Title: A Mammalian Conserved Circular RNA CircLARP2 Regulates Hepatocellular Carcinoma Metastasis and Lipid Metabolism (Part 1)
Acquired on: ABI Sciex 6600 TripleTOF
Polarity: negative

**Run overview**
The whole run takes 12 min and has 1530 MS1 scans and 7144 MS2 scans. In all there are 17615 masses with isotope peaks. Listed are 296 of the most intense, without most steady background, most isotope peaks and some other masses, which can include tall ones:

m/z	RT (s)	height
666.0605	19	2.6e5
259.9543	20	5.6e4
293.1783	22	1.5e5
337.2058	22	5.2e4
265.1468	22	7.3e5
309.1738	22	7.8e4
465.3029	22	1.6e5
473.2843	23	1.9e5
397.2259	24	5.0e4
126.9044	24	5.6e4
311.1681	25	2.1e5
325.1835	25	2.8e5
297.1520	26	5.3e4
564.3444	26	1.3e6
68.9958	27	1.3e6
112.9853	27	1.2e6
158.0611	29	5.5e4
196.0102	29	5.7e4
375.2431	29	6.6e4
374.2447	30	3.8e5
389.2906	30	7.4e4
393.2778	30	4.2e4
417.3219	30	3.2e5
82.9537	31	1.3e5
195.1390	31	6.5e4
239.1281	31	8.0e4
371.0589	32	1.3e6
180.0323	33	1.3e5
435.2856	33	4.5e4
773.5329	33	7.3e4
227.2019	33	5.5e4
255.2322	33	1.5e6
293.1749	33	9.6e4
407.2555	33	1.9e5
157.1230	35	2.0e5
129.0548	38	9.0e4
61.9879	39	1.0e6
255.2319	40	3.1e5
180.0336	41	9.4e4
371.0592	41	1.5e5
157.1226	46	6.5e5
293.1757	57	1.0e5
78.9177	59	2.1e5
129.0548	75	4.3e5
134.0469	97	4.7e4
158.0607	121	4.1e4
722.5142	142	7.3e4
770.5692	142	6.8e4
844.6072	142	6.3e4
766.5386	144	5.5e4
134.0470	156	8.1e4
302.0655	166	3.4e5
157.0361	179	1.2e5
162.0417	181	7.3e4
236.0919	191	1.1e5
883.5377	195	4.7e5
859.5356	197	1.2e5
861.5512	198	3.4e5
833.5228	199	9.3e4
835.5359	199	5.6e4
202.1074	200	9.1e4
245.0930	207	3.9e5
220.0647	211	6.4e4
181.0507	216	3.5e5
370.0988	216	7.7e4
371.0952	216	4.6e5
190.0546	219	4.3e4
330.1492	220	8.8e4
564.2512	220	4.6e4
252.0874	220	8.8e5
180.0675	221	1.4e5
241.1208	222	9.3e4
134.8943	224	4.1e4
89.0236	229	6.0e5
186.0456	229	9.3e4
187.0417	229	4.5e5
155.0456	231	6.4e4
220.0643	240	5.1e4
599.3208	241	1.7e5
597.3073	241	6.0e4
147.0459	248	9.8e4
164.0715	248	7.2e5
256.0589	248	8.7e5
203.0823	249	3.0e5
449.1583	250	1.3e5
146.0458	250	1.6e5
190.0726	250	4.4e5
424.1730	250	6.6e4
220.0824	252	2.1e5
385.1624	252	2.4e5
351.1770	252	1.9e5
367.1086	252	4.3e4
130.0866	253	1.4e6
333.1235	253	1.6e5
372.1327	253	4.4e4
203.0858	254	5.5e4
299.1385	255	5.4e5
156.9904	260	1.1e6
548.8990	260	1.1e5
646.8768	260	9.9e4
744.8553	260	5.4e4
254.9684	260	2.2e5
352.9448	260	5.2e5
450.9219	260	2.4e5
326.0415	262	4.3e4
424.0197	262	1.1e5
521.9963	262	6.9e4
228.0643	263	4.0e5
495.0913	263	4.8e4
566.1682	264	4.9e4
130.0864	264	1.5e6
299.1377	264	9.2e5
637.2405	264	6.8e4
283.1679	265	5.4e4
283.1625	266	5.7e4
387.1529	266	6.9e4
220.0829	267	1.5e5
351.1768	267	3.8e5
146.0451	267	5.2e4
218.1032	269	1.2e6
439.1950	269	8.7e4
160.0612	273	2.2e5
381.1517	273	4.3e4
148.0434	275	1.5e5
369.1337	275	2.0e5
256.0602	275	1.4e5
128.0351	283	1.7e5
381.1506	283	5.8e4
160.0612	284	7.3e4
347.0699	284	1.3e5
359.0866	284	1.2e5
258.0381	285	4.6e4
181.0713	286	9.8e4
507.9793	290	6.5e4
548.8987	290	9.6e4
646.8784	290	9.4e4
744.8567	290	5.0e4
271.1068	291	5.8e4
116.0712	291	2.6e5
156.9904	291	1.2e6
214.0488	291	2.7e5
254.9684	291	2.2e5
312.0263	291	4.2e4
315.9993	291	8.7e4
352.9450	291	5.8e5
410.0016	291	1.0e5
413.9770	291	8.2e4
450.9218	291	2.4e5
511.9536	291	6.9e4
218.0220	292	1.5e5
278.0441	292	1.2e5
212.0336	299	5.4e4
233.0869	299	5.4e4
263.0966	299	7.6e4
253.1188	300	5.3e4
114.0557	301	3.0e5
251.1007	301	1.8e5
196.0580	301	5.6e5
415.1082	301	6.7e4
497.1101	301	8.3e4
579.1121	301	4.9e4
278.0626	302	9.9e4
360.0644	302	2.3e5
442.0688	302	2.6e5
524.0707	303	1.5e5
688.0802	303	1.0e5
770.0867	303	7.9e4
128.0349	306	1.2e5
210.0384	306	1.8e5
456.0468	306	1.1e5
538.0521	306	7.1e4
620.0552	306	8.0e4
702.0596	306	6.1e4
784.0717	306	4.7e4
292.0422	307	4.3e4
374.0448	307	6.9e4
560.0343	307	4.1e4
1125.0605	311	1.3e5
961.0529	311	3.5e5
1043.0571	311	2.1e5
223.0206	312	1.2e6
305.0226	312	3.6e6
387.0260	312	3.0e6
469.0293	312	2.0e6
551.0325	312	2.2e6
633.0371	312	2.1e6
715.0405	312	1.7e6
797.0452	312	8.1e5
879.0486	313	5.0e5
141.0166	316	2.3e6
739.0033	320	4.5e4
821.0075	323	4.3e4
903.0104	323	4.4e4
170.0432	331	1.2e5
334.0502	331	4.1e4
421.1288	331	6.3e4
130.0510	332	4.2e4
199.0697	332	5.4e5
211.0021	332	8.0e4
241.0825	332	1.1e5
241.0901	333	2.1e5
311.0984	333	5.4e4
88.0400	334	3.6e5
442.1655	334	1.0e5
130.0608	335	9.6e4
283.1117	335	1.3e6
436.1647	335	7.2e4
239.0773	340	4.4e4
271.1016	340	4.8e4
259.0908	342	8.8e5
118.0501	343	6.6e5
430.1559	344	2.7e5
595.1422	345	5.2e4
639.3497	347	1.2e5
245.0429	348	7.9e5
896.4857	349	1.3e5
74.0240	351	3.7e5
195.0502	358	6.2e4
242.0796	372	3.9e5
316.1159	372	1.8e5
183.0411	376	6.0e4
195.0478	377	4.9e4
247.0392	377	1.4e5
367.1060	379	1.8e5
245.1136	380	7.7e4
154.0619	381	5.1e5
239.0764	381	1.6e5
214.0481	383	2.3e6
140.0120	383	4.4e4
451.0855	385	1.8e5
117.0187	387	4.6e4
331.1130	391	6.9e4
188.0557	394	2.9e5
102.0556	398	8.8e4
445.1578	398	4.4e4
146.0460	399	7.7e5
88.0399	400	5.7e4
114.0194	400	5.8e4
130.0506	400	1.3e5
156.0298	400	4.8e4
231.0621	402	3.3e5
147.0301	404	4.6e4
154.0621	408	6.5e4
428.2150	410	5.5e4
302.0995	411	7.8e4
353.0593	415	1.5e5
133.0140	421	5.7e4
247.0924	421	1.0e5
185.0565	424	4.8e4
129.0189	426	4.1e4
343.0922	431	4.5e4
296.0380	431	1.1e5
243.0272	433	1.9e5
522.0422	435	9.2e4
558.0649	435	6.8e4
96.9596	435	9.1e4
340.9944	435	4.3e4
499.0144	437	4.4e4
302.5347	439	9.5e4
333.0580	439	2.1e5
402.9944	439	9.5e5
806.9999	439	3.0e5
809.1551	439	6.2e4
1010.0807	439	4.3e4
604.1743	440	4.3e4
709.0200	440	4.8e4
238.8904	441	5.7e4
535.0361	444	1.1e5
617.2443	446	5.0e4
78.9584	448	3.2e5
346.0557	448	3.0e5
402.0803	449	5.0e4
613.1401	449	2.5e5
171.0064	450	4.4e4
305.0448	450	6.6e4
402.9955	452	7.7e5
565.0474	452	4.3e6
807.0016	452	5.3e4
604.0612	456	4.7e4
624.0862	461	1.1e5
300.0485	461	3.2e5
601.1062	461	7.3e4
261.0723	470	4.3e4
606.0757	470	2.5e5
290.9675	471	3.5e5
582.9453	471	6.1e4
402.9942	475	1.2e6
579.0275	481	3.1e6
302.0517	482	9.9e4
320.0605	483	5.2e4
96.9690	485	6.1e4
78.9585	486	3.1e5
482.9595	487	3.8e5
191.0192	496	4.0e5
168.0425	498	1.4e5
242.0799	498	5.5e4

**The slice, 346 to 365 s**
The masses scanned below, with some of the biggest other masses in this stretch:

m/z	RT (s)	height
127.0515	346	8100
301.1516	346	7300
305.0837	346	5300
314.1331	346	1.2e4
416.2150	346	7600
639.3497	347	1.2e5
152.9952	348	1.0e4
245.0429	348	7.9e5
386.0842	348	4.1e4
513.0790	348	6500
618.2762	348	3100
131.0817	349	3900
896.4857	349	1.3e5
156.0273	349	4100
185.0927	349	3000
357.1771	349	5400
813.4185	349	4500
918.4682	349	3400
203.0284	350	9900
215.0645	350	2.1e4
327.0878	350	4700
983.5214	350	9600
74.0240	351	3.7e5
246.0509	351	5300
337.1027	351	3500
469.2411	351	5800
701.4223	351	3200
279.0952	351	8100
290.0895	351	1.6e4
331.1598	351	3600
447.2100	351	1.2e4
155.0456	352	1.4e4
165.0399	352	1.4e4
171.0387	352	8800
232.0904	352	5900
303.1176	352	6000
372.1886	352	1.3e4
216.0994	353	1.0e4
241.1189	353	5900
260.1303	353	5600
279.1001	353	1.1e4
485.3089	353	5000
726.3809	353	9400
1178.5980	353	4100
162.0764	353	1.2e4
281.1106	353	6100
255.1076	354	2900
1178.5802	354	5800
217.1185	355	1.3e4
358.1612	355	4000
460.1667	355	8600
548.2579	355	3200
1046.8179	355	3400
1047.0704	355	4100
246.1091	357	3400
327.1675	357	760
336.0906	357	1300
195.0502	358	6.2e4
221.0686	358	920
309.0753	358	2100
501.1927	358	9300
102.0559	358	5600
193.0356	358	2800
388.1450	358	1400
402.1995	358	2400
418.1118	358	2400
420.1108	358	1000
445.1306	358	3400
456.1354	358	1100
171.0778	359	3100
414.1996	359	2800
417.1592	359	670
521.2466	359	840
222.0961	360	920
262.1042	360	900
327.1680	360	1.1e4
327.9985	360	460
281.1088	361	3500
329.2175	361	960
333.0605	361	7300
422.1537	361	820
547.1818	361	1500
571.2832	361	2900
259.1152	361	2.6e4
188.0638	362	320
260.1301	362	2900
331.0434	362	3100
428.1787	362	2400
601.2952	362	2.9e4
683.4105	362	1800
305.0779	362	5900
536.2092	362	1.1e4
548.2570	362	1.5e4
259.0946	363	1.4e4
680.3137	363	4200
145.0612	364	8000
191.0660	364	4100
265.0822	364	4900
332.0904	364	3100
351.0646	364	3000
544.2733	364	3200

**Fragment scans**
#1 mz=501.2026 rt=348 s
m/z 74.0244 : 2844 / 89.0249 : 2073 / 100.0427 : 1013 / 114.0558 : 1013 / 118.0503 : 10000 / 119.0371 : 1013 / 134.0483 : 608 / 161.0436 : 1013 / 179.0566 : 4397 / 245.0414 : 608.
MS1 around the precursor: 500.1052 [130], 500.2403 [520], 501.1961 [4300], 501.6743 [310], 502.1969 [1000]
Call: Low-mass fragments fit 118.0503 C4H8NO3-, 114.0558 C5H8NO2-, 89.0249 C3H5O3-, 74.0244 C2H4NO2-. Often a marker: 89.0249 (lactate), 74.0244 (glycinate); isomers are possible.

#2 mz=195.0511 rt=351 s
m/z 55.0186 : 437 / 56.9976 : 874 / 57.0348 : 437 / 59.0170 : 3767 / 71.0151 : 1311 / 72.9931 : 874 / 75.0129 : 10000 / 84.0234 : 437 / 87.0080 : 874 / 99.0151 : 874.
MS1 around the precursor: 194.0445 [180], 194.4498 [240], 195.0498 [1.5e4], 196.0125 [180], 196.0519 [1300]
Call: The ion is C6H11O7-. A better scan would help confirm this. Some main peaks are unassigned, so the spectrum may be mixed.

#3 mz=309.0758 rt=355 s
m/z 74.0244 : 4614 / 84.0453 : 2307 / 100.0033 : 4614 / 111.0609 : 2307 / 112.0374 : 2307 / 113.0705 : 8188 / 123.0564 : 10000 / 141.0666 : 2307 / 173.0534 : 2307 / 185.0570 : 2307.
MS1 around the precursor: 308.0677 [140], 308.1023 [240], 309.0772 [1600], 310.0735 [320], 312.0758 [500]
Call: Low-mass fragments fit 100.0033 C3H2NO3-, 84.0453 C4H6NO-, 74.0244 C2H4NO2-. Often a marker: 74.0244 (glycinate); isomers are possible.

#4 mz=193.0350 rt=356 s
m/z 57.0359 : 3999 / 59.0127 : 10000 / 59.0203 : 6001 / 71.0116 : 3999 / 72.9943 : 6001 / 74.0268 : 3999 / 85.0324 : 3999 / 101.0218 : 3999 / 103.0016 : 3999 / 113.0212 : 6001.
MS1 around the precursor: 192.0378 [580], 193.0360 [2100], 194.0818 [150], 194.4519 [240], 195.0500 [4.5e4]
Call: The ion is C6H9O7-. A better scan would help confirm this. Some main peaks are unassigned, so the spectrum may be mixed.

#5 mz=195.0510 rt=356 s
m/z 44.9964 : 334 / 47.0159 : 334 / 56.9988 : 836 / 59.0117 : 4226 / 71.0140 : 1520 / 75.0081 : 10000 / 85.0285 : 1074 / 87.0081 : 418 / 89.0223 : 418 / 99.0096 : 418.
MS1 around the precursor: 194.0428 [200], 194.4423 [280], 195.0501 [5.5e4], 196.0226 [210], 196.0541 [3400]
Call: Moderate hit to Gluconic acid, O=C(O)C(O)C(O)C(O)C(O)CO; C6H12O7 as [M-H]-. The formula is firmer than the structure. Belongs to Organic oxygen compounds > Organooxygen compounds.
Peak formulas, by exact mass:
- 99.0096 = C4H3O3-
- 87.0081 = C3H3O3-
- 85.0285 = C4H5O2-
- 75.0081 = C2H3O3-
- 71.0140 = C3H3O2-

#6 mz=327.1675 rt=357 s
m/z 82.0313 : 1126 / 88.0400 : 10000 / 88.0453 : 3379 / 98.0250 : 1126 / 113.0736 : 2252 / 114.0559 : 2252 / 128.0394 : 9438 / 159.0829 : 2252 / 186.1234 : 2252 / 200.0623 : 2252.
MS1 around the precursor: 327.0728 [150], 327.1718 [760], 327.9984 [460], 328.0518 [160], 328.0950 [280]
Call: C14H23N4O5-; most likely C14H24N4O5 as [M-H]-. No structure assigned.

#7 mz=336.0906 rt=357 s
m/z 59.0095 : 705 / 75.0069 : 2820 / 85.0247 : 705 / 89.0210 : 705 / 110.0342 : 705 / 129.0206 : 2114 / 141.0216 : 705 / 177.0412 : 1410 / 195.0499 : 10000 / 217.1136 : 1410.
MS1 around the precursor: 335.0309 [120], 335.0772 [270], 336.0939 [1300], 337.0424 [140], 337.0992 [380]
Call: Best ion formula, uncertain: C10H17F3NO8-. Another ion of the same compound would help confirm this.
Peak formulas, by exact mass:
- 195.0499 = C6H11O7-
- 177.0412 = C6H9O6-
- 129.0206 = C2H6FO5-
- 89.0210 = C4H3F2-

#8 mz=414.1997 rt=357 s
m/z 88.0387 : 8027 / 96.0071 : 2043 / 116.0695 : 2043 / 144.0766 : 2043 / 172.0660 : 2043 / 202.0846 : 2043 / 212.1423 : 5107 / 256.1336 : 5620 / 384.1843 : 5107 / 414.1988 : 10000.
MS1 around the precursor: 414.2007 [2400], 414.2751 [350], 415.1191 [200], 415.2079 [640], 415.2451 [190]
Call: Low-mass fragments fit 144.0766 C5H10N3O2-.

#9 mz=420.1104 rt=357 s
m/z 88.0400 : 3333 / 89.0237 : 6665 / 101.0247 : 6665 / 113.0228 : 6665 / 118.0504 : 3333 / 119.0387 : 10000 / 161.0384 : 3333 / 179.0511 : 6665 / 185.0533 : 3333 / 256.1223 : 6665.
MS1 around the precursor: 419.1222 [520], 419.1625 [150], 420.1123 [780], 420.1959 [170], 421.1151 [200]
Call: Best ion formula, uncertain: C14H25ClNO11-. What was isolated is the M+2 isotope of that ion.

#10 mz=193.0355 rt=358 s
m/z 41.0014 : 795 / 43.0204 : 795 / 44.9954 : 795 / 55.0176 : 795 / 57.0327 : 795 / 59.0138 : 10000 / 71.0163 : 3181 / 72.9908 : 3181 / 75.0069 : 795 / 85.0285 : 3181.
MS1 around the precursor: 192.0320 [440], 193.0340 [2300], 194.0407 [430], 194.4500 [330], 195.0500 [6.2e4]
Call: The ion is C6H9O7-. A better scan would help confirm this.
Peak formulas, by exact mass:
- 85.0285 = C4H5O2-
- 59.0138 = C2H3O2-
- 55.0176 = C3H3O-

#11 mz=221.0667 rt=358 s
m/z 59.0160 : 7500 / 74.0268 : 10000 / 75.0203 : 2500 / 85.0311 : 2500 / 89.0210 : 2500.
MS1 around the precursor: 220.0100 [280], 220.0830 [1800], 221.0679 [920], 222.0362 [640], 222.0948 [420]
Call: The ion is C8H13O7-. Some main peaks are unassigned, so the spectrum may be mixed.

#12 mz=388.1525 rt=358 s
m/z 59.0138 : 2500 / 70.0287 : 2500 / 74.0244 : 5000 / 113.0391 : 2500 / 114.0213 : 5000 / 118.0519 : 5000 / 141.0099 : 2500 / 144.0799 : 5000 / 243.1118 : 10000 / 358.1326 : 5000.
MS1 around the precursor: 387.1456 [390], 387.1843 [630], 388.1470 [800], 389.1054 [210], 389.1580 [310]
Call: Low-mass fragments fit 74.0244 C2H4NO2-, 70.0287 C3H4NO-, 59.0138 C2H3O2-. Often a marker: 74.0244 (glycinate); isomers are possible.

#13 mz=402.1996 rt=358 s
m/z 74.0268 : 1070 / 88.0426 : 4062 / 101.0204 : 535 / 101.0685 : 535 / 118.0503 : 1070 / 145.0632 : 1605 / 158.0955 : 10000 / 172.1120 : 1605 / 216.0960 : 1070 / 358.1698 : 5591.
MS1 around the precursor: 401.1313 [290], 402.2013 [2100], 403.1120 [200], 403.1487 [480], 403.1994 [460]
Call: Best ion formula, uncertain: C16H28N5O7-.
Chance of each structure for C16H29N5O7 [M-H]-:
- CC(N)C(=O)NC(C)C(=O)NC(C(=O)NC(C)C(=O)NC(C)C(=O)O)C(C)O (0.15)
- CC(NC(=O)CNC(=O)C(NC(=O)C(N)C(C)O)C(C)C)C(=O)NCC(=O)O (in silico) (0.03)
- none of these (0.82)
Peak formulas, by exact mass:
- 172.1120 = C12H14N-
- 145.0632 = C8H7N3-•
- 118.0503 = C4H8NO3-

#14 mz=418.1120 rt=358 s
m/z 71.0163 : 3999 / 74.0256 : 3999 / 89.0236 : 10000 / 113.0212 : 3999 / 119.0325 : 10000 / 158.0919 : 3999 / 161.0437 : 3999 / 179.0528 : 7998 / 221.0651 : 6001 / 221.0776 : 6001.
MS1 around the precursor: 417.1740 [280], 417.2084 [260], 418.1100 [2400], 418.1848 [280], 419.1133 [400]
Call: Best ion formula, uncertain: C14H25ClNO11-. A better scan would help confirm this. Some main peaks are unassigned, so the spectrum may be mixed.

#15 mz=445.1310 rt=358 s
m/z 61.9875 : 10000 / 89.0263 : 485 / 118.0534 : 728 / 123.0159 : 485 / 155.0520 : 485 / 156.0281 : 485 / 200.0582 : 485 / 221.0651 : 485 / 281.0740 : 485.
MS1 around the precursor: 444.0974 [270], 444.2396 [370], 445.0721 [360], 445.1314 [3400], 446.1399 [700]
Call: Unknown.

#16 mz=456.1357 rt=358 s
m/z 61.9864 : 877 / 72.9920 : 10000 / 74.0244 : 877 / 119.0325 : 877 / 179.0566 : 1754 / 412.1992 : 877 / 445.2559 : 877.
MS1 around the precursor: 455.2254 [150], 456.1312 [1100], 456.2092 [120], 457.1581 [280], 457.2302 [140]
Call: Low-mass fragments fit 74.0244 C2H4NO2-, 72.9920 C2HO3-.

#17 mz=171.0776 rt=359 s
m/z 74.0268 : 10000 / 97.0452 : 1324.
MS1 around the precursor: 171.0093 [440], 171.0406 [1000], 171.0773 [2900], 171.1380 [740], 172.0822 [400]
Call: Best ion formula, uncertain: C7H11N2O3-. Another ion of the same compound would help confirm this. Some main peaks are unassigned, so the spectrum may be mixed.

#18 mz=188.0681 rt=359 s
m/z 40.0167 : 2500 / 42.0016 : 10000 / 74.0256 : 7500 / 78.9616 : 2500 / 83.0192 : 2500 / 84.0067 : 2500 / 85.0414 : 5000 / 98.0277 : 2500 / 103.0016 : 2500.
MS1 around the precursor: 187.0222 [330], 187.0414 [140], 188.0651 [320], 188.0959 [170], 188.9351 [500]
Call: Low-mass fragments fit 85.0414 C3H5N2O-, 74.0256 C2H4NO2-. Often a marker: 74.0256 (glycinate); isomers are possible. The spectrum may be mixed.

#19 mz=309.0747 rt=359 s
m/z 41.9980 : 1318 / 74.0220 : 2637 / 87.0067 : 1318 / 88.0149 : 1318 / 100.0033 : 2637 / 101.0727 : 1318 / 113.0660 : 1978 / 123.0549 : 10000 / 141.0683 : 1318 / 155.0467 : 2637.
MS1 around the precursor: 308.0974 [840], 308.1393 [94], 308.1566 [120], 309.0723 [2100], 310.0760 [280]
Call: Low-mass fragments fit 101.0727 C4H9N2O-, 100.0033 C3H2NO3-.

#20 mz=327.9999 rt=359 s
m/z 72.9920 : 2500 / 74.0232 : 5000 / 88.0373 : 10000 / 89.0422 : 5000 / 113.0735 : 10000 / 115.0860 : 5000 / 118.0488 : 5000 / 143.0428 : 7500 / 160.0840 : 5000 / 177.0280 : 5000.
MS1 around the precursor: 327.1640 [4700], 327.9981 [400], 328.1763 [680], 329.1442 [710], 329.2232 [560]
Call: Low-mass fragments fit 72.9920 C2HO3-. The spectrum may be mixed.

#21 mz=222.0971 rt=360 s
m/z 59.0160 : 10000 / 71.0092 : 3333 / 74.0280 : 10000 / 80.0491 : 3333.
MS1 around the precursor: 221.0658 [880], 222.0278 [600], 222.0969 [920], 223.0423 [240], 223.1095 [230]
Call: Best ion formula, uncertain: C8H16NO6-. A better scan would help confirm this. Some main peaks are unassigned, so the spectrum may be mixed. The spectrum may be mixed.

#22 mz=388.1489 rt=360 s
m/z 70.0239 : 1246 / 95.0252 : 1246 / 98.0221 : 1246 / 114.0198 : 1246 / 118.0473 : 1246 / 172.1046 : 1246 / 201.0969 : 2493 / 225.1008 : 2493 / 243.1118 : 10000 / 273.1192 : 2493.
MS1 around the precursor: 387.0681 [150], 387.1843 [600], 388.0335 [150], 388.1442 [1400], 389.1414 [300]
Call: Best ion formula, uncertain: C17H21F3N3O4-.
Chance of each structure for C17H22F3N3O4 [M-H]-:
- CC(O)C(NC(=O)c1ccc(CN2CCNCC2)c(C(F)(F)F)c1)C(=O)O (in silico) (0.19)
- none of these (0.81)
Peak formulas, by exact mass:
- 225.1008 = C11H15NO4-•
- 118.0473 = C5H6F2N-
- 98.0221 = C2H3F3N-

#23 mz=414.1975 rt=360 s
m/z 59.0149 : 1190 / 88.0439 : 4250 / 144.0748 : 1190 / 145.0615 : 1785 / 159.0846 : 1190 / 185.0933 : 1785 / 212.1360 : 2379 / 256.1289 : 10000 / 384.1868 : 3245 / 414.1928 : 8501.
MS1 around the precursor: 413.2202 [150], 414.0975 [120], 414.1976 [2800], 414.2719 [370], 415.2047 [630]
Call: Precursor loses CH2O to 384.1868. Low-mass fragments fit 59.0149 C2H3O2-.

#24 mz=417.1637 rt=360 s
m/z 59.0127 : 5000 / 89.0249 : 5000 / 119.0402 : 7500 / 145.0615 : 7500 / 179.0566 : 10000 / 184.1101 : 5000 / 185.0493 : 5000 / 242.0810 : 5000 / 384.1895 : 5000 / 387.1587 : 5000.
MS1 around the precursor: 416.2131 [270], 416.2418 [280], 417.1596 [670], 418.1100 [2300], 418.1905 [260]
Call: Low-mass fragments fit 89.0249 C3H5O3-, 59.0127 C2H3O2-. Often a marker: 89.0249 (lactate); isomers are possible.

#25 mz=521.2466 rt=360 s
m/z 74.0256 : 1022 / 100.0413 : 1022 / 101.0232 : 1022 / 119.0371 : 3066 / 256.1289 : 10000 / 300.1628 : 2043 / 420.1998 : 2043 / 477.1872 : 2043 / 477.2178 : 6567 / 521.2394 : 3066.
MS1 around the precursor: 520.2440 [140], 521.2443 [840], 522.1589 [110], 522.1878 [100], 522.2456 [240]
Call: Low-mass fragments fit 100.0413 C4H6NO2-, 74.0256 C2H4NO2-. Formula candidates: C21H37N4O11-, score 0.27.

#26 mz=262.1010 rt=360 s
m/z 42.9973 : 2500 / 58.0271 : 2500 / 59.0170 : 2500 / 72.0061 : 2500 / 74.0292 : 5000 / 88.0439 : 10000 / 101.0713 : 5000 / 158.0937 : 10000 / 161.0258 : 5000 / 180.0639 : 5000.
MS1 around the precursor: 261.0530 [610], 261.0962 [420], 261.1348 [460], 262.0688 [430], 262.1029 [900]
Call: Low-mass fragments fit 101.0713 C4H9N2O-. The spectrum may be mixed.

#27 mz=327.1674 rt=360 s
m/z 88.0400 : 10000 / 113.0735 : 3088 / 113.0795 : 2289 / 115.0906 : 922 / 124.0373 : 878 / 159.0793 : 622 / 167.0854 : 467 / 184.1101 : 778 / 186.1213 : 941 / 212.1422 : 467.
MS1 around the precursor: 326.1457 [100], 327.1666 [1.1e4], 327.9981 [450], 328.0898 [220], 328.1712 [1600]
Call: C14H23N4O5-; most likely C14H24N4O5 as [M-H]-. No structure assigned.
Peak formulas, by exact mass:
- 88.0400 = C3H6NO2-

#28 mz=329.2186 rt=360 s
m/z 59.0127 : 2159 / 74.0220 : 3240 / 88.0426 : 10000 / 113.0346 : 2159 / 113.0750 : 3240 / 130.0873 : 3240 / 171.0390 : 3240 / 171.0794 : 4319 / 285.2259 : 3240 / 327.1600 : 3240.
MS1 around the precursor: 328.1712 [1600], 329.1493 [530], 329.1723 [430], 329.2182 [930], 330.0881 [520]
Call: Low-mass fragments fit 113.0346 C4H5N2O2-, 59.0127 C2H3O2-. The spectrum may be mixed.

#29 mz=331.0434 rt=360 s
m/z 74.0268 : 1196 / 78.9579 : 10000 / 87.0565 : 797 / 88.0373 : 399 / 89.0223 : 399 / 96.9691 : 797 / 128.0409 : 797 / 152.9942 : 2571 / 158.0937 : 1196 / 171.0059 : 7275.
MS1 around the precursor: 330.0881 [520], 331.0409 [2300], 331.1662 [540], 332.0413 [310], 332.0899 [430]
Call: C9H16O11P-; most likely C9H17O11P as [M-H]-. No structure assigned. A better scan would help confirm this.
Peak formulas, by exact mass:
- 171.0059 = C3H8O6P-
- 96.9691 = H2O4P-
- 78.9579 = O3P-

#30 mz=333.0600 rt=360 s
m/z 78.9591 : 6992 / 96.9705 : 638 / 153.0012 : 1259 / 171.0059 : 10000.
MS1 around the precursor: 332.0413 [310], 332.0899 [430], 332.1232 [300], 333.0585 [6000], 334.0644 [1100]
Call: C9H18O11P-; most likely C9H19O11P as [M-H]-. No structure assigned.
Chance of each structure for C9H19O11P [M-H]-:
- Glycerylphosphoinositol, O=P(O)(OCC(O)CO)OC1C(O)C(O)C(O)C(O)C1O (0.10)
- O=P(O)(OCC(O)CO)OC1OC(CO)C(O)C(O)C1O (0.03)
- none of these (0.87)
Peak formulas, by exact mass:
- 171.0059 = C3H8O6P-
- 96.9705 = H2O4P-
- 78.9591 = O3P-

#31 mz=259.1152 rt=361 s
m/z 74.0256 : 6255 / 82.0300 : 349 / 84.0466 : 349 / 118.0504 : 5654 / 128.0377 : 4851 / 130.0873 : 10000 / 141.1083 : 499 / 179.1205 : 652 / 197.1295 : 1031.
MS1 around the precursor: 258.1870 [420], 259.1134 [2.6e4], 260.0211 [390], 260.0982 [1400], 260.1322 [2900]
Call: Formula candidates: C7H19N2O8-, score 0.09.

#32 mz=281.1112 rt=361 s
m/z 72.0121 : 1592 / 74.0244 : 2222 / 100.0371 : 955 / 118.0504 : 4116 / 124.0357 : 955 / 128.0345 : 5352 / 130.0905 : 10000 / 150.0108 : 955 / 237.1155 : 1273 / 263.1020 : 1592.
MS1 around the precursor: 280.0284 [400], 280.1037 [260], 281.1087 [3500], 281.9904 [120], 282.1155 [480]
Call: Low-mass fragments fit 118.0504 C4H8NO3-, 74.0244 C2H4NO2-. Often a marker: 74.0244 (glycinate); isomers are possible.

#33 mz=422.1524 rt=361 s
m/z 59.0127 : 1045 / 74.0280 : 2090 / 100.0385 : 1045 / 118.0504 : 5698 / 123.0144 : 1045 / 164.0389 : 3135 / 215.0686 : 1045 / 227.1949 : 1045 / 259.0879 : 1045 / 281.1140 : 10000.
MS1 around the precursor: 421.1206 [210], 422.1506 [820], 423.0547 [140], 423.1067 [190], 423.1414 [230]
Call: Low-mass fragments fit 118.0504 C4H8NO3-, 59.0127 C2H3O2-. Formula candidates: C17H30NO7P2-, score 0.12.

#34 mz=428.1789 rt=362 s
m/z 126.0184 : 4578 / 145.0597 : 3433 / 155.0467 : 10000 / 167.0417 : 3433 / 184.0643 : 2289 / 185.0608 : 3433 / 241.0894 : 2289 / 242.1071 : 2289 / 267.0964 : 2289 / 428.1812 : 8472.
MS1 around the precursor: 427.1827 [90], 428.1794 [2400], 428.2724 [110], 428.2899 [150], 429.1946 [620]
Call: No confident match or formula.

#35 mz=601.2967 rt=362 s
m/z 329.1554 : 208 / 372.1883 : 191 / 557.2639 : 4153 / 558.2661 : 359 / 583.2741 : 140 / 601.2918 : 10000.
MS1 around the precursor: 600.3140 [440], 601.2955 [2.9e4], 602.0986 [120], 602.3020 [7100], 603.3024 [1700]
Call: Formula candidates: C28H45N2O12-, score 0.10.

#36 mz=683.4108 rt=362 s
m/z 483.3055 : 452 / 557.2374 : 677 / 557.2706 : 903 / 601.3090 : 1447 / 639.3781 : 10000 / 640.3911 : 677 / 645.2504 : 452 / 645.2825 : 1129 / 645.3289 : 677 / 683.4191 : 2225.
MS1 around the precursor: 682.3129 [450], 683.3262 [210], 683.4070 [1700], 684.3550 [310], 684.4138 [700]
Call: Formula candidates: C35H59N2O11-, score 0.09.

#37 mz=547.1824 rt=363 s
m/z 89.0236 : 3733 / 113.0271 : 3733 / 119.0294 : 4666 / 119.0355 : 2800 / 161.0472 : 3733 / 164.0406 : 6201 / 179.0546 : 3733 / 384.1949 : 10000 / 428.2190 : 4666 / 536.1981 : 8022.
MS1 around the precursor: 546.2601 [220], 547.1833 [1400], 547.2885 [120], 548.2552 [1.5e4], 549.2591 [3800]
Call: Low-mass fragments fit 89.0236 C3H5O3-. Often a marker: 89.0236 (lactate); isomers are possible.

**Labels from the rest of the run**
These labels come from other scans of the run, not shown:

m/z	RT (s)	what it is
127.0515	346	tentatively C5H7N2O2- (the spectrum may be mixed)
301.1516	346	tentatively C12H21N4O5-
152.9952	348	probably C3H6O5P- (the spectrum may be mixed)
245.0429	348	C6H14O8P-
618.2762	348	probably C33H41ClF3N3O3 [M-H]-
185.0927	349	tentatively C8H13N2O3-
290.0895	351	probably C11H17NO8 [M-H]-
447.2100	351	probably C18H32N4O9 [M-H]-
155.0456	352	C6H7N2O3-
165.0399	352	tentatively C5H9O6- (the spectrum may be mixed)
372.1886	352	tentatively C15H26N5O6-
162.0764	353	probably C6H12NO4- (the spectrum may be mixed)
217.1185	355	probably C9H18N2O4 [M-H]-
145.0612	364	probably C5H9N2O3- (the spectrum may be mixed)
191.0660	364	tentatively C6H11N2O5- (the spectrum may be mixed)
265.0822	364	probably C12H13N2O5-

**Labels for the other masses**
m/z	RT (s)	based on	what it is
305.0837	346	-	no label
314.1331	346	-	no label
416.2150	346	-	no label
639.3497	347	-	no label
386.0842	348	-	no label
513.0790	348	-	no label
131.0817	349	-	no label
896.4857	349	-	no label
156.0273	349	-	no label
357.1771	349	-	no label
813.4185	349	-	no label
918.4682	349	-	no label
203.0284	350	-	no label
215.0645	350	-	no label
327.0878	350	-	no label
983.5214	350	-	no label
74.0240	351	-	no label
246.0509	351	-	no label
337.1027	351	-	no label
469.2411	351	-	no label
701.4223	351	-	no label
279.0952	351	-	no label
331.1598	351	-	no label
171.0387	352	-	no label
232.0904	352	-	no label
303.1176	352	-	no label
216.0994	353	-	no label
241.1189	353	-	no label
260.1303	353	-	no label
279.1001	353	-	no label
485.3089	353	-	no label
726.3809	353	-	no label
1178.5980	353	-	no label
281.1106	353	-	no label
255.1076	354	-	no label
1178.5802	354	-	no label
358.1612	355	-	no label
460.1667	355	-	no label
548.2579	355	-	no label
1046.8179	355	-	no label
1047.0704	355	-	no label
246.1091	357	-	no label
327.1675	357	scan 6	probably C14H24N4O5 [M-H]-
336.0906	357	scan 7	tentatively C10H17F3NO8-
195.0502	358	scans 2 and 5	tentatively Gluconic acid or an isomer, C6H12O7 [M-H]-
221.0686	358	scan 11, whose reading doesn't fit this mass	no label
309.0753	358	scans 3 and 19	no label
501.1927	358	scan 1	no label
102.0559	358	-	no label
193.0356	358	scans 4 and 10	probably C6H9O7- (the spectrum may be mixed)
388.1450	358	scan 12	no label
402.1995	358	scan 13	tentatively C16H28N5O7-
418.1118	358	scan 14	tentatively C14H25ClNO11- (the spectrum may be mixed)
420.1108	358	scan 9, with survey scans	probably an isotope peak of 418.1118
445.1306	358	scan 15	no label
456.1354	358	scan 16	no label
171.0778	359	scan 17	tentatively C7H11N2O3- (the spectrum may be mixed)
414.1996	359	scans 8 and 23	no label
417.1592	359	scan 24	no label
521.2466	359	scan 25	no label
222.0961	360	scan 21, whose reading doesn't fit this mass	no label
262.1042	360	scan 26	no label
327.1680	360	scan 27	probably C14H24N4O5 [M-H]-
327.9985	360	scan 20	no label
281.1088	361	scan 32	no label
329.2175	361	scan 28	no label
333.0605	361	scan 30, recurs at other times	probably C9H19O11P [M-H]- (perhaps background, or a peak's tail)
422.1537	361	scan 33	no label
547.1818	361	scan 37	no label
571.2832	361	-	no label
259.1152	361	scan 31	no label
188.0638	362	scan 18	no label
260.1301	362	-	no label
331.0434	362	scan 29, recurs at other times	probably C9H17O11P [M-H]- (perhaps background, or a peak's tail)
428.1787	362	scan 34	no label
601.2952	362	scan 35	no label
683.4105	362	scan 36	no label
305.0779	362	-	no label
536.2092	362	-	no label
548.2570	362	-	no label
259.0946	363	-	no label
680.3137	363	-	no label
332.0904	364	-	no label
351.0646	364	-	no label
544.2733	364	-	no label